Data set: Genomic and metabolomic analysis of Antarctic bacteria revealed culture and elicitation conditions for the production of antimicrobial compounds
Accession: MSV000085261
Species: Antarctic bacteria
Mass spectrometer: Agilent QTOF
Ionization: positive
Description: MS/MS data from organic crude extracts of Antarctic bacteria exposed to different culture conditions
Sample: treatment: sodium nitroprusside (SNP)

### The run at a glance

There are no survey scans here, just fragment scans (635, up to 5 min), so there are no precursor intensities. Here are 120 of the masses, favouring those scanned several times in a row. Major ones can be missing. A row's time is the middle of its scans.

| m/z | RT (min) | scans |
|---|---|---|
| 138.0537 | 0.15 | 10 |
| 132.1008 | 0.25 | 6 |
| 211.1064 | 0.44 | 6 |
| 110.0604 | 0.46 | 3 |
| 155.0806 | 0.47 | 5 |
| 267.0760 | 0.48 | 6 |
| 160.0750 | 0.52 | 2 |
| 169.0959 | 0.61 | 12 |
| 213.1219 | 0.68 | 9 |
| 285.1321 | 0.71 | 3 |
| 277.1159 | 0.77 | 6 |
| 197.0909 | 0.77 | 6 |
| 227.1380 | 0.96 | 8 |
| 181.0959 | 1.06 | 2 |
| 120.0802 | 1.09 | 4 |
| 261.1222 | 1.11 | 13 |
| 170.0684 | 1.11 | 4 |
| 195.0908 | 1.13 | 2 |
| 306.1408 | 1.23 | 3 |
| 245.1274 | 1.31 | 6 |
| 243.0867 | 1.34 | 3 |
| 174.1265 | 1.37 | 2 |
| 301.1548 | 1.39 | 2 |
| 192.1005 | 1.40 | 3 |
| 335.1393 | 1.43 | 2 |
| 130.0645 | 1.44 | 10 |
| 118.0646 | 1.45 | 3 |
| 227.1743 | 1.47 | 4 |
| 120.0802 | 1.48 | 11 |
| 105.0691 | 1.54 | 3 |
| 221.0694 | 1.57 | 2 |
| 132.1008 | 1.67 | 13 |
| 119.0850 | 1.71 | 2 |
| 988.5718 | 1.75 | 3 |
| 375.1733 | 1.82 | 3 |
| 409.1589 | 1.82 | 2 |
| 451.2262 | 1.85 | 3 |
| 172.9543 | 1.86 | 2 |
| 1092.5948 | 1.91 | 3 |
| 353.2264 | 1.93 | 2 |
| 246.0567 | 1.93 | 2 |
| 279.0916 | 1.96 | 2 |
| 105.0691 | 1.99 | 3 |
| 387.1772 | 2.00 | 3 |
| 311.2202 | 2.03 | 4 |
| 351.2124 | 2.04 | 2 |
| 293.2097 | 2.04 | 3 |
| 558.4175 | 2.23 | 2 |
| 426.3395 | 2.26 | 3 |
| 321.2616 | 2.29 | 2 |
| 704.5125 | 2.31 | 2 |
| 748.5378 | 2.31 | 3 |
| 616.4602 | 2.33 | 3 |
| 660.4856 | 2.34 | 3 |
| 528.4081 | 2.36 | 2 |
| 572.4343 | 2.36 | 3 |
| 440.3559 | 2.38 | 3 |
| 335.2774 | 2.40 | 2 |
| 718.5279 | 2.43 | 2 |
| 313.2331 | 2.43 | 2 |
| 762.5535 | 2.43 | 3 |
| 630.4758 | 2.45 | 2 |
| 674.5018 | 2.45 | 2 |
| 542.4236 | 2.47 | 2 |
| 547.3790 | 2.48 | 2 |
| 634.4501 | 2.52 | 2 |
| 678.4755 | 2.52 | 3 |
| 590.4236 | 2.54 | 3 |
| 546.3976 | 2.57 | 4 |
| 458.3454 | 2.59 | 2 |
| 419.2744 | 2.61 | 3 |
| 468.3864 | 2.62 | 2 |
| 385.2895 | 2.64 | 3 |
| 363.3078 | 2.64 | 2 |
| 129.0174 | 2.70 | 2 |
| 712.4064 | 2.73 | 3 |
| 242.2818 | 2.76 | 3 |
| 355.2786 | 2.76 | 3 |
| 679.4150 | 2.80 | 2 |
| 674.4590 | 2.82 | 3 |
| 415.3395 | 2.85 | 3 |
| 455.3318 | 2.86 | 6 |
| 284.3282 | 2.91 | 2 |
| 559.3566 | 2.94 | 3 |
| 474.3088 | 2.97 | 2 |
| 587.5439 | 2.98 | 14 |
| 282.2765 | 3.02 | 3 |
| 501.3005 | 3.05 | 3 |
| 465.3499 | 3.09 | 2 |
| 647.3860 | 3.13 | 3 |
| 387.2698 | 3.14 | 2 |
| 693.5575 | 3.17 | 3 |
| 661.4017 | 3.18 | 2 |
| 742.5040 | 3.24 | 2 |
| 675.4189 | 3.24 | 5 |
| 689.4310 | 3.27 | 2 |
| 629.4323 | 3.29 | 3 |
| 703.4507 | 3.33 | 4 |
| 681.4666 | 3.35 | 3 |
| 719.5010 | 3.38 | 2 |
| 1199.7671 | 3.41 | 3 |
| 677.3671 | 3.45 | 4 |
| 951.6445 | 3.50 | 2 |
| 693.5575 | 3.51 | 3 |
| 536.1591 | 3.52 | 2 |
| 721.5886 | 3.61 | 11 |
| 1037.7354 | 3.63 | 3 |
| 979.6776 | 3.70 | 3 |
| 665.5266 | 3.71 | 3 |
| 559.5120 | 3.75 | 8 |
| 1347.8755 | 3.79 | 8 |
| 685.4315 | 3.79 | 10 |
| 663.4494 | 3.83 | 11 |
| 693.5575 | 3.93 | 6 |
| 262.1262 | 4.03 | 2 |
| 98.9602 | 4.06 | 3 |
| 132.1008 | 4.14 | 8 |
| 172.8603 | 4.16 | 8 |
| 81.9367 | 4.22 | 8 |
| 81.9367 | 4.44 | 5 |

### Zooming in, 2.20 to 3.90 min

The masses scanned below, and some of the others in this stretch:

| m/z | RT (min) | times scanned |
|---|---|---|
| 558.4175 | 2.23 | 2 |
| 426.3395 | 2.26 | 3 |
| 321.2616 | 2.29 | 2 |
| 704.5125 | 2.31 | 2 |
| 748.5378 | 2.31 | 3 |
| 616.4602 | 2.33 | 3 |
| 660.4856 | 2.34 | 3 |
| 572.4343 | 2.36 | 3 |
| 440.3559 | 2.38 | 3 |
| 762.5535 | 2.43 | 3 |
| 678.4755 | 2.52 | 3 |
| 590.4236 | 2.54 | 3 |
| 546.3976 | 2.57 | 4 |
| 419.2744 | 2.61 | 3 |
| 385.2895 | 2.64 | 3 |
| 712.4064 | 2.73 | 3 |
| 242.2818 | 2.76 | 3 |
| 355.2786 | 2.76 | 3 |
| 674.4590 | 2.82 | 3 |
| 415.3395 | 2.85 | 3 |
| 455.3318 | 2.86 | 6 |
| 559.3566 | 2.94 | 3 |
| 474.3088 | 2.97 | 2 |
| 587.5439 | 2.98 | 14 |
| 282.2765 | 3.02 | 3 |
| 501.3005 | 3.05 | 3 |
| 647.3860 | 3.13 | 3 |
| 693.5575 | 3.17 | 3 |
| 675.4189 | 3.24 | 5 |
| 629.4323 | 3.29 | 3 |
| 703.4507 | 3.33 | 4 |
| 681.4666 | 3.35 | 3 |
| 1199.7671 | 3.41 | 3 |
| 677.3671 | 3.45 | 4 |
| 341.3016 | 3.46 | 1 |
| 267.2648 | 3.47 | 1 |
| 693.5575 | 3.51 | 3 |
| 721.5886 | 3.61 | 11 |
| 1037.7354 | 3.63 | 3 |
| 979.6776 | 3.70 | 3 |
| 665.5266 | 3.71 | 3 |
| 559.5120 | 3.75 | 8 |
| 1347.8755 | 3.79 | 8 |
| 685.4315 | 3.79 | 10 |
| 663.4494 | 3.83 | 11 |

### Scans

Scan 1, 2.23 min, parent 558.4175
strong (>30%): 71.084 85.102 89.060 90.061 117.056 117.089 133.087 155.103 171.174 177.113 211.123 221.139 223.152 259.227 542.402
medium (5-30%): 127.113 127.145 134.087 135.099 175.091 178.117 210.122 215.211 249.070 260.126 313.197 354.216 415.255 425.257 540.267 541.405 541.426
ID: C27H60NO10+; most likely C27H56O10 as [M+NH4]+. No structure assigned. Class: Organooxygen compounds.
Structure candidates for C27H56O10 [M+NH4]+, most likely first: CCCCCCCCCOCCOCCOCCOCCOCCOCCOCCOCCOCCO 43%; CCCCCCCCCC(O)COCCOCCOCCOCCOCCOCCOCCOCCO 4%; none of these 53%

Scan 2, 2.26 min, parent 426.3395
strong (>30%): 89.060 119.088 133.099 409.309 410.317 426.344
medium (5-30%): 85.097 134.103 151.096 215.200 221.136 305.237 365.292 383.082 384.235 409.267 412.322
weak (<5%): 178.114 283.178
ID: Ion formula probably C21H48NO7+. This scan alone may not settle the call. Some main peaks are unassigned, so the spectrum may be mixed.

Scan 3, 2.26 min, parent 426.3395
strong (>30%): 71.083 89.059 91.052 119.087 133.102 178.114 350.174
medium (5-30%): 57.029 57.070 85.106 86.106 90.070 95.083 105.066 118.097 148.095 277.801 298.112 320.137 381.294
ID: Ion formula probably C21H48NO7+. This scan alone may not settle the call.

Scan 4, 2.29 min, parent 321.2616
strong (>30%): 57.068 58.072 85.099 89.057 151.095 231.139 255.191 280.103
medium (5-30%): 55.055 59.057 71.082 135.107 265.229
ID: C17H37O5+; most likely C17H36O5 as [M+H]+. No structure assigned. Some main peaks are unassigned, so the spectrum may be mixed.

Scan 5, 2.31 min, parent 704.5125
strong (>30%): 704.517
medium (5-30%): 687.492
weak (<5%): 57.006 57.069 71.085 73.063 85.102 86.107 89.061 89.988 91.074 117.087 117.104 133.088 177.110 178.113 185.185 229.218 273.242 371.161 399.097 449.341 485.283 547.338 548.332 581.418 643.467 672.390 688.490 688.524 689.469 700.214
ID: Ion formula probably C34H74NO13+. Class: Organooxygen compounds.

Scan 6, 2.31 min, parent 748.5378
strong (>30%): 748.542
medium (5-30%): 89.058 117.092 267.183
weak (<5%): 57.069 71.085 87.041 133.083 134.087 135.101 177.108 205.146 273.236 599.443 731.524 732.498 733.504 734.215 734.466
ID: Ion formula probably C36H78NO14+. This scan alone may not settle the call.

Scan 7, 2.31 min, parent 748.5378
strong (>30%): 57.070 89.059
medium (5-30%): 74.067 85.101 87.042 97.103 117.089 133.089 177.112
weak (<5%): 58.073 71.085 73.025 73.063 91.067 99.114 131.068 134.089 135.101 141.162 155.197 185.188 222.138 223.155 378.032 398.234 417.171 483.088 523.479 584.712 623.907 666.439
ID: The ion is C36H78NO14+. Class: Organooxygen compounds.

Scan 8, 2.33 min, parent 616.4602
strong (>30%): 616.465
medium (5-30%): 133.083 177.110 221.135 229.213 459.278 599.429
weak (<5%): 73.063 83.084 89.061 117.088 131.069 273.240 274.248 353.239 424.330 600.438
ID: C30H66NO11+; most likely C30H62O11 as [M+NH4]+. No structure assigned. Class: Organooxygen compounds.
Structure candidates for C30H62O11 [M+NH4]+, most likely first: CCCCCCCCCCOCCOCCOCCOCCOCCOCCOCCOCCOCCOCCO 53%; none of these 47%

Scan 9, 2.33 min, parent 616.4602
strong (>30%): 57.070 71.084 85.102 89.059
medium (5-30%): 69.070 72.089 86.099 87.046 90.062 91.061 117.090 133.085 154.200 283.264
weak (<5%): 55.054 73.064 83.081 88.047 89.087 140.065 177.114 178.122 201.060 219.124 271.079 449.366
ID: C30H66NO11+; most likely C30H62O11 as [M+NH4]+. No structure assigned.
Structure candidates for C30H62O11 [M+NH4]+, most likely first: CCCCCCCCCCOCCOCCOCCOCCOCCOCCOCCOCCOCCOCCO 46%; none of these 54%

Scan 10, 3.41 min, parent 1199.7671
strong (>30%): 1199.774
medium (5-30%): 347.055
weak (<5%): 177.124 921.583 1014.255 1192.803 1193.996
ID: [M+Na]+ of C73H108O12; best candidate, uncertain: Antioxidant 1010, CC(C)(C)c1cc(CCC(=O)OCC(COC(=O)CCc2cc(C(C)(C)C)c(O)c(C(C)(C)C)c2)(COC(=O)CCc2cc(C(C)(C)C)c(O)c(C(C)(C)C)c2)COC(=O)CCc2cc(C(C)(C)C)c(O)c(C(C)(C)C)c2)cc(C(C)(C)C)c1O. This scan alone may not settle the call.
Structure candidates for C73H108O12 [M+Na]+, most likely first: Antioxidant 1010, CC(C)(C)c1cc(CCC(=O)OCC(COC(=O)CCc2cc(C(C)(C)C)c(O)c(C(C)(C)C)c2)(COC(=O)CCc2cc(C(C)(C)C)c(O)c(C(C)(C)C)c2)COC(=O)CCc2cc(C(C)(C)C)c(O)c(C(C)(C)C)c2)cc(C(C)(C)C)c1O 59%; none of these 41%

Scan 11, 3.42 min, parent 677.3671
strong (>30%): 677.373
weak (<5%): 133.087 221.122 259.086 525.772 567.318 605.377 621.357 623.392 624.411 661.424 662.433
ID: Ion formula probably C41H49N4O5+. This scan alone may not settle the call.

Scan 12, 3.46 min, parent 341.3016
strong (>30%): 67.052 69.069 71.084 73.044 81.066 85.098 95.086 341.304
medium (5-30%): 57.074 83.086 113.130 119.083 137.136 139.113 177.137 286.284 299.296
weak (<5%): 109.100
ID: Tentatively the lipid MG 18:0 (C21H42O4, [M+H-H2O]+). This scan alone may not settle the call.

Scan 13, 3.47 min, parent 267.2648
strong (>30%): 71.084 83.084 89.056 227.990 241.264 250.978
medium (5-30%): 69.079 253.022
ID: The ion is C18H35O+. This scan alone may not settle the call. Some main peaks are unassigned, so the spectrum may be mixed.

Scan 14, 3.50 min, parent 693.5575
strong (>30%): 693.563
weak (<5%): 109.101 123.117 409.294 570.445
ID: C40H78NaO7+; most likely C40H78O7 as [M+Na]+. No structure assigned. This scan alone may not settle the call.

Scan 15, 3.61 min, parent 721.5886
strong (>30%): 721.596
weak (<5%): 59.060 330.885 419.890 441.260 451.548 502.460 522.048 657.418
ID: Ion formula probably C51H77O2+. This scan alone may not settle the call.

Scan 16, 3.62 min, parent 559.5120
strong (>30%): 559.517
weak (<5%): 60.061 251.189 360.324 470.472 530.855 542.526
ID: The ion is C34H68N2NaO2+. Another ion of the same compound would help confirm this.

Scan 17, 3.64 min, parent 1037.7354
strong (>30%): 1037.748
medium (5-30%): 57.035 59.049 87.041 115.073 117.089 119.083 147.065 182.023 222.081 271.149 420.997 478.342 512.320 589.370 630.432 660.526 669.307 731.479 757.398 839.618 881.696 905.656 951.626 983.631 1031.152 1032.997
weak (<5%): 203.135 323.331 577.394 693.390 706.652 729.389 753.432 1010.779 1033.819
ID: Fragments with one fitting formula: 59.049 C3H7O+, 57.035 C3H5O+.

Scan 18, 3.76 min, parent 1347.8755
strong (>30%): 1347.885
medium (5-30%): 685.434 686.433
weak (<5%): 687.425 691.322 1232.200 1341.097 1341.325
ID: The ion is C84H126NaO8P2+. Another ion of the same compound would help confirm this.

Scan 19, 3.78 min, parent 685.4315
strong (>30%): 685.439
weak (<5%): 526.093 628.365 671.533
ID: The ion is C42H63NaO4P+. Another ion of the same compound would help confirm this.

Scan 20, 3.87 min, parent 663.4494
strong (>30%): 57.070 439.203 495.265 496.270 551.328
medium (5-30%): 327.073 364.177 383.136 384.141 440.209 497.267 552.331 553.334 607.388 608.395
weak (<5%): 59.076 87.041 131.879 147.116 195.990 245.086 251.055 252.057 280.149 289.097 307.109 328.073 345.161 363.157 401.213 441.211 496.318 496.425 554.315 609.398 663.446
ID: Tentative: Tris(2,4-di-tert-butylphenyl)phosphate (C42H63O4P, [M+H]+), CC(C)(C)c1ccc(OP(=O)(Oc2ccc(C(C)(C)C)cc2C(C)(C)C)Oc2ccc(C(C)(C)C)cc2C(C)(C)C)c(C(C)(C)C)c1, or a close isomer. (Organic phosphoric acids and derivatives)

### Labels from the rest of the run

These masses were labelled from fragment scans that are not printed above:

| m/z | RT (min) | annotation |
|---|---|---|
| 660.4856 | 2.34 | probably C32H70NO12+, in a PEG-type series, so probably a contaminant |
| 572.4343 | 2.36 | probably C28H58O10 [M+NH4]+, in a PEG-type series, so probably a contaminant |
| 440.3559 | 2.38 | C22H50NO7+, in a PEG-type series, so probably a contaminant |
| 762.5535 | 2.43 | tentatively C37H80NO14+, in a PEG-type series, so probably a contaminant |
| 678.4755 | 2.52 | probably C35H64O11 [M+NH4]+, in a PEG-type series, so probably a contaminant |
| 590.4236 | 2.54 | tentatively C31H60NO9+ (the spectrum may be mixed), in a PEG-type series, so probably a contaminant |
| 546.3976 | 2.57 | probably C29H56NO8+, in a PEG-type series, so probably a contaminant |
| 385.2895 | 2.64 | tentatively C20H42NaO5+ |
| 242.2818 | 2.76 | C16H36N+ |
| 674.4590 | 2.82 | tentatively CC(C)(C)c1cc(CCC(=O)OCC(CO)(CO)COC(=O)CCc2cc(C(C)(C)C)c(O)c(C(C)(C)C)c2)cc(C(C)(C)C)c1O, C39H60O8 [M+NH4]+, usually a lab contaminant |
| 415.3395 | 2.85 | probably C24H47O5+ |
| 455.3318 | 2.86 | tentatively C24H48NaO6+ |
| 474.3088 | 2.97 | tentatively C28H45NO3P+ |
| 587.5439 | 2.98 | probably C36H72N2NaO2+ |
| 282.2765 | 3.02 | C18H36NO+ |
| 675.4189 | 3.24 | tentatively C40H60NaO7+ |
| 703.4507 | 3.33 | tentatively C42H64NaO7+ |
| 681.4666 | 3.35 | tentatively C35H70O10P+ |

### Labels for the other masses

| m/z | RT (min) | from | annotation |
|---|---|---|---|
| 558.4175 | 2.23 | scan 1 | probably C27H56O10 [M+NH4]+ |
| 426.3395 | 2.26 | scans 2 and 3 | tentatively C21H48NO7+ (the spectrum may be mixed) |
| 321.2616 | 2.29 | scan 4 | probably C17H36O5 [M+H]+ (the spectrum may be mixed) |
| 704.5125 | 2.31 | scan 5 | tentatively C34H74NO13+, in a PEG-type series, so probably a contaminant |
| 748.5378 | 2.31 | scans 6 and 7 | tentatively C36H78NO14+, in a PEG-type series, so probably a contaminant |
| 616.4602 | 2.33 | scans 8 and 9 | probably C30H62O11 [M+NH4]+, in a PEG-type series, so probably a contaminant |
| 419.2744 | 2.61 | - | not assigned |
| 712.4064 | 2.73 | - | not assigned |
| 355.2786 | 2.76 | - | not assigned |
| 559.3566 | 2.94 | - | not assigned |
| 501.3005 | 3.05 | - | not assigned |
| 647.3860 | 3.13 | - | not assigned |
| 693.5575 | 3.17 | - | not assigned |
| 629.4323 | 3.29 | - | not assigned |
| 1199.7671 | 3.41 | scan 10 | tentatively Antioxidant 1010, C73H108O12 [M+Na]+, usually a lab contaminant |
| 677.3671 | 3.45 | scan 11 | tentatively C41H49N4O5+ |
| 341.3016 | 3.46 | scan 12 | tentatively MG 18:0, C21H42O4 [M+H-H2O]+ |
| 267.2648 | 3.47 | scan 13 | probably C18H35O+ (the spectrum may be mixed) |
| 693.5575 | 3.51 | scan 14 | probably C40H78O7 [M+Na]+ |
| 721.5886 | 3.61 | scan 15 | tentatively C51H77O2+ |
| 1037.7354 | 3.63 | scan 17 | not assigned |
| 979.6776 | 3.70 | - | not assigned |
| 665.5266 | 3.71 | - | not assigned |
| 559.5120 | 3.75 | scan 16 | probably C34H68N2NaO2+ |
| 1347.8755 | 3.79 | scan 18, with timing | probably [2M+Na]+ of the molecule that gives 663.4494 (tentatively Tris(2,4-di-tert-butylphenyl)phosphate or an isomer), usually a lab contaminant |
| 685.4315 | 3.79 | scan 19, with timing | probably [M+Na]+ of the molecule that gives 663.4494 (tentatively Tris(2,4-di-tert-butylphenyl)phosphate or an isomer), usually a lab contaminant |
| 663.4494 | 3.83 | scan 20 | tentatively Tris(2,4-di-tert-butylphenyl)phosphate or an isomer, C42H63O4P [M+H]+, usually a lab contaminant |

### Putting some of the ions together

- At 3.83 min, 3 masses probably come from one molecule, tentatively Tris(2,4-di-tert-butylphenyl)phosphate or an isomer (C42H63O4P), usually a lab contaminant: 663.4494 [M+H]+, 685.4315 [M+Na]+ and 1347.8755 [2M+Na]+.